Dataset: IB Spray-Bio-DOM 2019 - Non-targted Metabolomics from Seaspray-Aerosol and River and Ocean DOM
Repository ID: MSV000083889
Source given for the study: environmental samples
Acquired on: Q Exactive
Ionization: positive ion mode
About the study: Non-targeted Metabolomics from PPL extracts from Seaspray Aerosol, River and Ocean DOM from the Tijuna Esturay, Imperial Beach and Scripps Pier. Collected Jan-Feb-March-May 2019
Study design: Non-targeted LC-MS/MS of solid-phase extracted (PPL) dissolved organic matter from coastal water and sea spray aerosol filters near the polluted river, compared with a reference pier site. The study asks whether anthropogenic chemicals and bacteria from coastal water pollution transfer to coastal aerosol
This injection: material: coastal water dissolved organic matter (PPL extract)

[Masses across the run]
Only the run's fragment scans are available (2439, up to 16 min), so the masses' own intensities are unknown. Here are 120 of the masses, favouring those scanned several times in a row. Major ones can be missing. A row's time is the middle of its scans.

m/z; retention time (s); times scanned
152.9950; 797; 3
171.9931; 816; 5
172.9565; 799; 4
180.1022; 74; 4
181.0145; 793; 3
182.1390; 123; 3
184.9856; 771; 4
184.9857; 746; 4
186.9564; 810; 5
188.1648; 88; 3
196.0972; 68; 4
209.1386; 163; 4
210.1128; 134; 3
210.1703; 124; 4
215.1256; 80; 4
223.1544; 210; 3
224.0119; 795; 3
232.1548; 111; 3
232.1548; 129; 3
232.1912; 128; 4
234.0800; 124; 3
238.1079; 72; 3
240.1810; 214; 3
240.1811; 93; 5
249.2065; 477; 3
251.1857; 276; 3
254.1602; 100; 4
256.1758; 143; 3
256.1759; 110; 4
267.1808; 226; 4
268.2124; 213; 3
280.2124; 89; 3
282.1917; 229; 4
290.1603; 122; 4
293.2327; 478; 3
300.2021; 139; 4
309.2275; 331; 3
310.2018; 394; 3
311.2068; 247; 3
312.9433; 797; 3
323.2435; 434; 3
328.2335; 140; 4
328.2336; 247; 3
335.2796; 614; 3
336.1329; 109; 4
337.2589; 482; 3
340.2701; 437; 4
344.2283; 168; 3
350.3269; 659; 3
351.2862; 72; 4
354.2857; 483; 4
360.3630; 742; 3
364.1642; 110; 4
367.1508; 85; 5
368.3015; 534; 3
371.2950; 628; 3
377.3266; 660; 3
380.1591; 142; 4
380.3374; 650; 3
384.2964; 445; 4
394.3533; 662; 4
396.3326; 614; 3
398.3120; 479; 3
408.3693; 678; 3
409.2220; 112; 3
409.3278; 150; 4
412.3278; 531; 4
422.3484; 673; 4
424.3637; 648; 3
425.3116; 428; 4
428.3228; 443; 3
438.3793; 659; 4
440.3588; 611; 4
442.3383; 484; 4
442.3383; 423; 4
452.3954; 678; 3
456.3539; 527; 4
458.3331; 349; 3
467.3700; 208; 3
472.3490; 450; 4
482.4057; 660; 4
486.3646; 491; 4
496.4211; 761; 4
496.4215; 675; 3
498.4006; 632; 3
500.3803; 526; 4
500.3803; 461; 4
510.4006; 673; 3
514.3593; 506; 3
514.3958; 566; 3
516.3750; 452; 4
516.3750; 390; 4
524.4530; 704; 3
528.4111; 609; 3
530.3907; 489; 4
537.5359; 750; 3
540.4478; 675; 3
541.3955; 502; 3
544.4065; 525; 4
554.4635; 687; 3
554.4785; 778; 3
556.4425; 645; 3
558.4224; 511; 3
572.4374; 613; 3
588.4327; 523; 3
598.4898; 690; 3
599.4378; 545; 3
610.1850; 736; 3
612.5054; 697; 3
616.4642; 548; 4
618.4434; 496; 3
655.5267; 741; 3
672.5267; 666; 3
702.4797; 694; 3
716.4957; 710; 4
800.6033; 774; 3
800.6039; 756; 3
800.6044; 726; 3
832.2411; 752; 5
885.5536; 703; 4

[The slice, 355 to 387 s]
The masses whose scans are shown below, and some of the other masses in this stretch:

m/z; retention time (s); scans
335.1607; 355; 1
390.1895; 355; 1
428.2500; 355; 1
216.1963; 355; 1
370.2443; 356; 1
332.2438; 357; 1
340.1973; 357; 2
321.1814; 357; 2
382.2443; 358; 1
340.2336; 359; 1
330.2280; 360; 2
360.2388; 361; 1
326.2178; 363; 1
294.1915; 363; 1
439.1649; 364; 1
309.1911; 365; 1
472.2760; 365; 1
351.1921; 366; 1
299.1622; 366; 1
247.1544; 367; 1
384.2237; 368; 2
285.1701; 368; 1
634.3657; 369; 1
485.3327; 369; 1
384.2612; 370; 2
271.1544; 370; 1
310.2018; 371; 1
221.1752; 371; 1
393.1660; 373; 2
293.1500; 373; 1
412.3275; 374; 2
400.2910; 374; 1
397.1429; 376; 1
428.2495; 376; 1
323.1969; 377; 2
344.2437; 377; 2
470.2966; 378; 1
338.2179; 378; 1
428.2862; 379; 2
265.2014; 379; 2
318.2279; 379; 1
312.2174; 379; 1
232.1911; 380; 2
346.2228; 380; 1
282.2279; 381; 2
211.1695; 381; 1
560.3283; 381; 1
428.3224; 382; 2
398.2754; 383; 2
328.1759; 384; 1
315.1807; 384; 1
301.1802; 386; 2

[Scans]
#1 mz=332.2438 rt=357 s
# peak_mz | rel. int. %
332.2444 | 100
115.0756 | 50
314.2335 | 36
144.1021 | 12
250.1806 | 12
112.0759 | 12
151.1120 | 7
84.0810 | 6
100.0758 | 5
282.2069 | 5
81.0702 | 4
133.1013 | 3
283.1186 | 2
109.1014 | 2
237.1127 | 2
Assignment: Likely formula C17H33NO5 ([M+H]+, ion C17H34NO5+).

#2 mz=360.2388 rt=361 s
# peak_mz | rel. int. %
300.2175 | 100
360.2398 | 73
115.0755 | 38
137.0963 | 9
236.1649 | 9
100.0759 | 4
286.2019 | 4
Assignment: Likely formula C18H33NO6 ([M+H]+, ion C18H34NO6+).

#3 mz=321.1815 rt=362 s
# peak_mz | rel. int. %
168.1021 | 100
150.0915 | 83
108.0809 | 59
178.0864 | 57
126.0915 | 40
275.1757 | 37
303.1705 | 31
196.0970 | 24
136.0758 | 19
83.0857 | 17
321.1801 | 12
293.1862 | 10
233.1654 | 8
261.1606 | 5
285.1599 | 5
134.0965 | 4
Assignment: Assigned ions: 178.0864 C10H12NO2+, 168.1021 C9H14NO2+, 150.0915 C9H12NO+, 108.0809 C7H10N+. Likely formula C17H24N2O4 ([M+H]+, ion C17H25N2O4+).

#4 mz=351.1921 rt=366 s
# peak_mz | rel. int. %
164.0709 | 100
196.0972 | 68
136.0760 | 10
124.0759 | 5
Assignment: Ion formula probably C18H27N2O5+.

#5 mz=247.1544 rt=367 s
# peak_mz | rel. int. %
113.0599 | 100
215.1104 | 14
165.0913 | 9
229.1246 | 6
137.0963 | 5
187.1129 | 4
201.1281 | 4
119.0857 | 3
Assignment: Fragment formulas: 165.0913 C10H13O2+, 137.0963 C9H13O+, 113.0599 C6H9O2+. Likely formula C12H22O5 ([M+H]+, ion C12H23O5+).

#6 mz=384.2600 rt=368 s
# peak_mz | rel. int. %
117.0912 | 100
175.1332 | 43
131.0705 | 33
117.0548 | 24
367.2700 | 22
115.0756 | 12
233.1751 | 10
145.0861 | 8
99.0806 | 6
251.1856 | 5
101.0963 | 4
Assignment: Likely formula C17H34O8 ([M+NH4]+, ion C17H38NO8+). A better scan would help confirm this.

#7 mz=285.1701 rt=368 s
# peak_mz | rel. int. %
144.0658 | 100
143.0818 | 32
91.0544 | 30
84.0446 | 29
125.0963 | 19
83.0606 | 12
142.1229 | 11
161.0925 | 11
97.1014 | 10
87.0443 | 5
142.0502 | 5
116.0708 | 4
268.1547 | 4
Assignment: Fragments: 125.0963 C8H13O+, 91.0544 C7H7+. Likely formula C15H24O5 ([M+H]+, ion C15H25O5+). Some main peaks are unassigned, so the spectrum may be mixed.

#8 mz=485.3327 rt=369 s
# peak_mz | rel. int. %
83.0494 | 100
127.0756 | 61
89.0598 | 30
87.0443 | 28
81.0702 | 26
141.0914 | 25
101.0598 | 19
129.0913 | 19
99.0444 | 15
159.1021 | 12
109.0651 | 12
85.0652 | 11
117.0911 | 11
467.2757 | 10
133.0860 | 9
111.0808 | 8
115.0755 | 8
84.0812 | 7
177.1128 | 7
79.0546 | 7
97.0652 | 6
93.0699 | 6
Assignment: Fragment formulas: 127.0756 C7H11O2+, 89.0598 C4H9O2+, 87.0443 C4H7O2+, 83.0494 C5H7O+. Likely formula C23H48O10 ([M+H]+, ion C23H49O10+).

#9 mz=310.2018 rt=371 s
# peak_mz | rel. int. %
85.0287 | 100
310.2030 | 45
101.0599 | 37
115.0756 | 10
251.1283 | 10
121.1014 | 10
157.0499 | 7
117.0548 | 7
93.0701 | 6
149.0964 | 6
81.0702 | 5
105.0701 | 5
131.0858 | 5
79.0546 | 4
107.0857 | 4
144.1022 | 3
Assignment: [M+H]+ of CAR 10:3, C17H27NO4 (rule-based lipid annotation). Double-bond position and branching are not determined.

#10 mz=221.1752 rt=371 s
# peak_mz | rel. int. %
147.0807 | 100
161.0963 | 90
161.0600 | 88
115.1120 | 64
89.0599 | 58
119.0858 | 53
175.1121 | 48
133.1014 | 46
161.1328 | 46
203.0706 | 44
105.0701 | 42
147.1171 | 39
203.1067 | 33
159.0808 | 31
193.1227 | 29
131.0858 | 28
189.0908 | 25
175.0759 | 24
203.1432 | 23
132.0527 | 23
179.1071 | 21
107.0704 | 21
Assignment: Likely formula C11H24O4 ([M+H]+, ion C11H25O4+). Some main peaks are unassigned, so the spectrum may be mixed.

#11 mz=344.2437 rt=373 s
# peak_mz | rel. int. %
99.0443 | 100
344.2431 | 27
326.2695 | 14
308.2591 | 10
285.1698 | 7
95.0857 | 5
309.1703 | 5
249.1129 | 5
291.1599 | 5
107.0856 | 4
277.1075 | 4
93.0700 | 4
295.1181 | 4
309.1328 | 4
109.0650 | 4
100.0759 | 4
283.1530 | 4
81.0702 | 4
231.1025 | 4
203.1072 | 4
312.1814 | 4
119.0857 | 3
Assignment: Composition C18H34NO5+; not identified further.

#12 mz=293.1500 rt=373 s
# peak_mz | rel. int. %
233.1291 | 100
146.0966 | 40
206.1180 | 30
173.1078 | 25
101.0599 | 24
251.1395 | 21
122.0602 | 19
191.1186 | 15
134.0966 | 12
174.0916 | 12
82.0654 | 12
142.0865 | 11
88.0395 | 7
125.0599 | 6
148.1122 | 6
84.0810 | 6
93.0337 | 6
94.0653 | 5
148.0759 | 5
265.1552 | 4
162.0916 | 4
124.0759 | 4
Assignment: Ion formula probably C15H21N2O4+.

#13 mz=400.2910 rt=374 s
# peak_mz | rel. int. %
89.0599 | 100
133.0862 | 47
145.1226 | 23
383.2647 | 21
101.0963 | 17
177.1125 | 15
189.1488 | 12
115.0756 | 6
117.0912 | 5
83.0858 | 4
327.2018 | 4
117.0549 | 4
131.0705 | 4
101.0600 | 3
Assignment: Assigned product ions: 133.0862 C6H13O3+, 89.0599 C4H9O2+. [M+NH4]+ of C18H38O8, probably CCCCOCCOCCOCCOCCOCCOCCOCCO.
Structure candidates for C18H38O8 [M+NH4]+, most likely first: CCCCOCCOCCOCCOCCOCCOCCOCCO, p=0.71 | none of these, p=0.29

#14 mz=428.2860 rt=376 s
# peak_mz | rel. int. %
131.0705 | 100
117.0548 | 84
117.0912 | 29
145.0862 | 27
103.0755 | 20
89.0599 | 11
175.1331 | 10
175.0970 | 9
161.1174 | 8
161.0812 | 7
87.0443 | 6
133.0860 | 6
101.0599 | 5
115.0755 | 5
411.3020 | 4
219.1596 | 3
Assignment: Peaks explained: 145.0862 C7H13O3+, 131.0705 C6H11O3+, 117.0912 C6H13O2+, 117.0548 C5H9O3+, 103.0755 C5H11O2+, 89.0599 C4H9O2+. Likely formula C19H38O9 ([M+NH4]+, ion C19H42NO9+).
Structure candidates for C19H38O9 [M+NH4]+, most likely first: COC(=O)CCOCCOCCOCCOCCOCCOCCOC(C)C, p=0.18 | CCOCCOCCOCCOCCOCCOCCOCCC(=O)OCC, p=0.14 | none of these, p=0.68

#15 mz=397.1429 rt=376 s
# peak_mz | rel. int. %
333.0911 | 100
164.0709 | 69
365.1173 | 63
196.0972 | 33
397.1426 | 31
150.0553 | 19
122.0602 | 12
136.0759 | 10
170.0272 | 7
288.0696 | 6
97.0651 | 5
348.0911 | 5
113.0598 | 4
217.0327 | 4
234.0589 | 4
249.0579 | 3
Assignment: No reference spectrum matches. Tentative formulas, best first: C18H25N2O6S+ 0.65. If right, neutral C18H24N2O6S, [M+H]+. Assuming C18H25N2O6S+: fragments: 365.1173 C17H21N2O5S+, 333.0911 C16H17N2O4S+, 196.0972 C10H14NO3+, 164.0709 C9H10NO2+, 150.0553 C8H8NO2+, 122.0602 C7H8NO+. Precursor loses CH4O to 365.1173.

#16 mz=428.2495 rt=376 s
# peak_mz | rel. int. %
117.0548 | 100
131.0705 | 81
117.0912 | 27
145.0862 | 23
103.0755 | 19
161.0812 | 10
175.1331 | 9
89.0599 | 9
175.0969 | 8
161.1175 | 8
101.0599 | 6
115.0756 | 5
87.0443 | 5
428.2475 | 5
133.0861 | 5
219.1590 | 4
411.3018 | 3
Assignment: Fragment formulas: 145.0862 C7H13O3+, 131.0705 C6H11O3+, 117.0912 C6H13O2+, 117.0548 C5H9O3+. Likely formula C18H34O10 ([M+NH4]+, ion C18H38NO10+).
Structure candidates for C18H34O10 [M+NH4]+, most likely first: CCOC(=O)COCCOCCOCCOCCOCCOCC(=O)OCC, p=0.23 | COC(=O)CCOCCOCCOCCOCCOCCOCCC(=O)OC, p=0.08 | O=CCOCCOCCOCCOCCOCCOCCOCCOCC=O, p=0.06 | CCOC(=O)CCOCCOCCOCCOCCOCCOCC(=O)OC, p=0.03 | none of these, p=0.60

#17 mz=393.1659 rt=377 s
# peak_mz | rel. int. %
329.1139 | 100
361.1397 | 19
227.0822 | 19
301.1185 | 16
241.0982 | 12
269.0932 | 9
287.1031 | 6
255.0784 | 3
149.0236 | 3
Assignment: Likely formula C19H24N2O7 ([M+H]+, ion C19H25N2O7+).

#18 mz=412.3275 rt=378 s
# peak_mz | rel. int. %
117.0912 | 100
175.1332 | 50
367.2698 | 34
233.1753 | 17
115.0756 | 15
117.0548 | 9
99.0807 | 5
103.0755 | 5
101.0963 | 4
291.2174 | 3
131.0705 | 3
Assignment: Ion formula probably C20H46NO7+.
Structure candidates for C20H42O7 [M+NH4]+, most likely first: CCOCC(C)OCC(C)OCC(C)OCC(C)OCC(C)OCC(C)O, p=0.32 | CCOC(C)COC(C)COC(C)COC(C)COC(C)COC(C)CO, p=0.15 | none of these, p=0.53

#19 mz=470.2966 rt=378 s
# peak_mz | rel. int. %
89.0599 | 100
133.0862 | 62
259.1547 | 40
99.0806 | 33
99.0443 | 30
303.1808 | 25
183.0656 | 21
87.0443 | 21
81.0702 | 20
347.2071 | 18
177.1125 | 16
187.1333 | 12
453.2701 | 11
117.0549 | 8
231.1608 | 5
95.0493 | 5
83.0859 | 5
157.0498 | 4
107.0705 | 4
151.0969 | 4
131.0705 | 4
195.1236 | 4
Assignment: Likely formula C21H40O10 ([M+NH4]+, ion C21H44NO10+).

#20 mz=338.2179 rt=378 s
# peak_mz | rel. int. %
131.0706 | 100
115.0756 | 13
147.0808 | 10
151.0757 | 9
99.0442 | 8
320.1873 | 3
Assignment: Fragments: 151.0757 C9H11O2+, 147.0808 C10H11O+, 131.0706 C6H11O3+, 115.0756 C6H11O2+. Ion formula probably C15H32NO7+.
Structure candidates for C15H28O7 [M+NH4]+, most likely first: COC1CC(OC)C(OC2CC(OC)C(O)C(C)O2)C(C)O1, p=0.14 | CCCOC1CC(OC2CC(O)C(O)C(C)O2)C(O)C(C)O1, p=0.05 | none of these, p=0.81

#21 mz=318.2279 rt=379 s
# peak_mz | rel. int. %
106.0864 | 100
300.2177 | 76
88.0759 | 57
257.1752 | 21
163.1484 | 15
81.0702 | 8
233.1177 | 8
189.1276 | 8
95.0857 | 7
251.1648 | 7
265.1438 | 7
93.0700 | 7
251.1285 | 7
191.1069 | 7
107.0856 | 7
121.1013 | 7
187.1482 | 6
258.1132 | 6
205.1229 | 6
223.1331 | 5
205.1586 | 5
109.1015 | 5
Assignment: Likely formula C16H31NO5 ([M+H]+, ion C16H32NO5+).
Structure candidates for C16H31NO5 [M+H]+, most likely first: O=C(O)CCCCCCCCCCC(=O)OCCNCCO (in silico), p=0.20 | none of these, p=0.80

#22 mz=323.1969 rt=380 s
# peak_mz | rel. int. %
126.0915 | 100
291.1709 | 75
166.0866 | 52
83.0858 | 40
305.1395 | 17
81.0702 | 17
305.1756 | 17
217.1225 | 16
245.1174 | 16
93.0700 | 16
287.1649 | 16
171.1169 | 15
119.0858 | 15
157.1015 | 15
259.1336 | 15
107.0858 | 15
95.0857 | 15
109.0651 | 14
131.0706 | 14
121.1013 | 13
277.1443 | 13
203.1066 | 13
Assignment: Ion formula probably C17H27N2O4+. A better scan would help confirm this.

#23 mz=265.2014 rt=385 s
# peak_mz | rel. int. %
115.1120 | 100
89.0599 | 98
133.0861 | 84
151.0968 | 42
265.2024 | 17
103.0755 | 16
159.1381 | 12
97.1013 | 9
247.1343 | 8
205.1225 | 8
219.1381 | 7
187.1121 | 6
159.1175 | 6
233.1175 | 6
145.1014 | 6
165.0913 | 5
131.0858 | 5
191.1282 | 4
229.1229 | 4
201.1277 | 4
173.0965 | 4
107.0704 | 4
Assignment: Composition C13H29O5+; not identified further.

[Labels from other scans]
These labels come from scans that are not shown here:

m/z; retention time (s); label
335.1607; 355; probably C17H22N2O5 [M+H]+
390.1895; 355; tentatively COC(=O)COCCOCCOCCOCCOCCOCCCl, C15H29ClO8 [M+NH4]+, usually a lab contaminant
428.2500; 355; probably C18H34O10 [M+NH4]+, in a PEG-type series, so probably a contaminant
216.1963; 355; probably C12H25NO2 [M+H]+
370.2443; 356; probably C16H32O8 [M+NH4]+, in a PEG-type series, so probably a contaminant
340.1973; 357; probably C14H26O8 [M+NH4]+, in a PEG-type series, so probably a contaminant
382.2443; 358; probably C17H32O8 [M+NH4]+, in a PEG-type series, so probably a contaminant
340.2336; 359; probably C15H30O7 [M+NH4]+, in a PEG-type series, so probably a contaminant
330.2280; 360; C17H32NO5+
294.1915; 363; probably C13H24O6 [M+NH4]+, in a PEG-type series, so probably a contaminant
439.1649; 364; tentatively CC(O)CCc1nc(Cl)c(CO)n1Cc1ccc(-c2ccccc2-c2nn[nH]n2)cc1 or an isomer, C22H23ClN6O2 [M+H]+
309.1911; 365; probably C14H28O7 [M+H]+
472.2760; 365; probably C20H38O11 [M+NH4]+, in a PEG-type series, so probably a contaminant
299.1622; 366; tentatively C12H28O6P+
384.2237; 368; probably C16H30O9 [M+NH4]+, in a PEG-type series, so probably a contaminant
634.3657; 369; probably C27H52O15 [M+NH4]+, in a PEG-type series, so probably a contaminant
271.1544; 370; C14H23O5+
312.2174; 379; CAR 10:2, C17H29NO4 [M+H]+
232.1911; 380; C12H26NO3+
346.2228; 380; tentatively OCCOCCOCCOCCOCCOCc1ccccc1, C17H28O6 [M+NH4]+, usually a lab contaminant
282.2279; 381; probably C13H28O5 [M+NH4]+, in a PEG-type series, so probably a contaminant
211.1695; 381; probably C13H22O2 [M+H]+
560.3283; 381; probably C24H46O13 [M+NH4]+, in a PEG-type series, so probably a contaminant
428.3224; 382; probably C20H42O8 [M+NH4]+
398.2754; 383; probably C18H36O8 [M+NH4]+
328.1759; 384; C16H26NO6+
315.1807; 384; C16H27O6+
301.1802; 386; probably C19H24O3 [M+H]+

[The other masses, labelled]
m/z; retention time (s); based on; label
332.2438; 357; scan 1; probably C17H33NO5 [M+H]+
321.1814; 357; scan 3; probably C17H24N2O4 [M+H]+
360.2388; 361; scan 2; probably C18H33NO6 [M+H]+
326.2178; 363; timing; probably [M+NH4]+ of the molecule that gives 309.1911 (C14H28O7)
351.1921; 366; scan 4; tentatively C18H27N2O5+
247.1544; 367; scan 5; probably C12H22O5 [M+H]+
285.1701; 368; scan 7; probably C15H24O5 [M+H]+ (the spectrum may be mixed)
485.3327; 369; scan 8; probably C23H48O10 [M+H]+
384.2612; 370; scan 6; probably C17H34O8 [M+NH4]+, in a PEG-type series, so probably a contaminant
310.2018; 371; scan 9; CAR 10:3, C17H27NO4 [M+H]+
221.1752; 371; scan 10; probably C11H24O4 [M+H]+ (the spectrum may be mixed)
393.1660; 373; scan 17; probably C19H24N2O7 [M+H]+
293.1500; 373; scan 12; tentatively C15H21N2O4+
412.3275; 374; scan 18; tentatively C20H46NO7+
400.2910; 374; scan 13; likely CCCCOCCOCCOCCOCCOCCOCCOCCO, C18H38O8 [M+NH4]+, usually a lab contaminant
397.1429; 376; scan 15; unlabelled
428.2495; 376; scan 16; probably C18H34O10 [M+NH4]+, in a PEG-type series, so probably a contaminant
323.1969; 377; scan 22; tentatively C17H27N2O4+
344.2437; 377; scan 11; C18H34NO5+
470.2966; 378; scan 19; probably C21H40O10 [M+NH4]+, in a PEG-type series, so probably a contaminant
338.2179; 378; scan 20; tentatively C15H32NO7+, in a PEG-type series, so probably a contaminant
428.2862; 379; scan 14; probably C19H38O9 [M+NH4]+, in a PEG-type series, so probably a contaminant
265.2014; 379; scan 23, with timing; probably [M+H]+ of the molecule that gives 282.2279 (C13H28O5), in a PEG-type series, so probably a contaminant
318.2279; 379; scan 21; probably C16H31NO5 [M+H]+

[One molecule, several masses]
- At 365 s, 2 masses probably come from one molecule, C14H28O7: 309.1911 [M+H]+ and 326.2178 [M+NH4]+.
- At 381 s, 2 masses probably come from one molecule, C13H28O5, in a PEG-type series, so probably a contaminant: 282.2279 [M+NH4]+ and 265.2014 [M+H]+.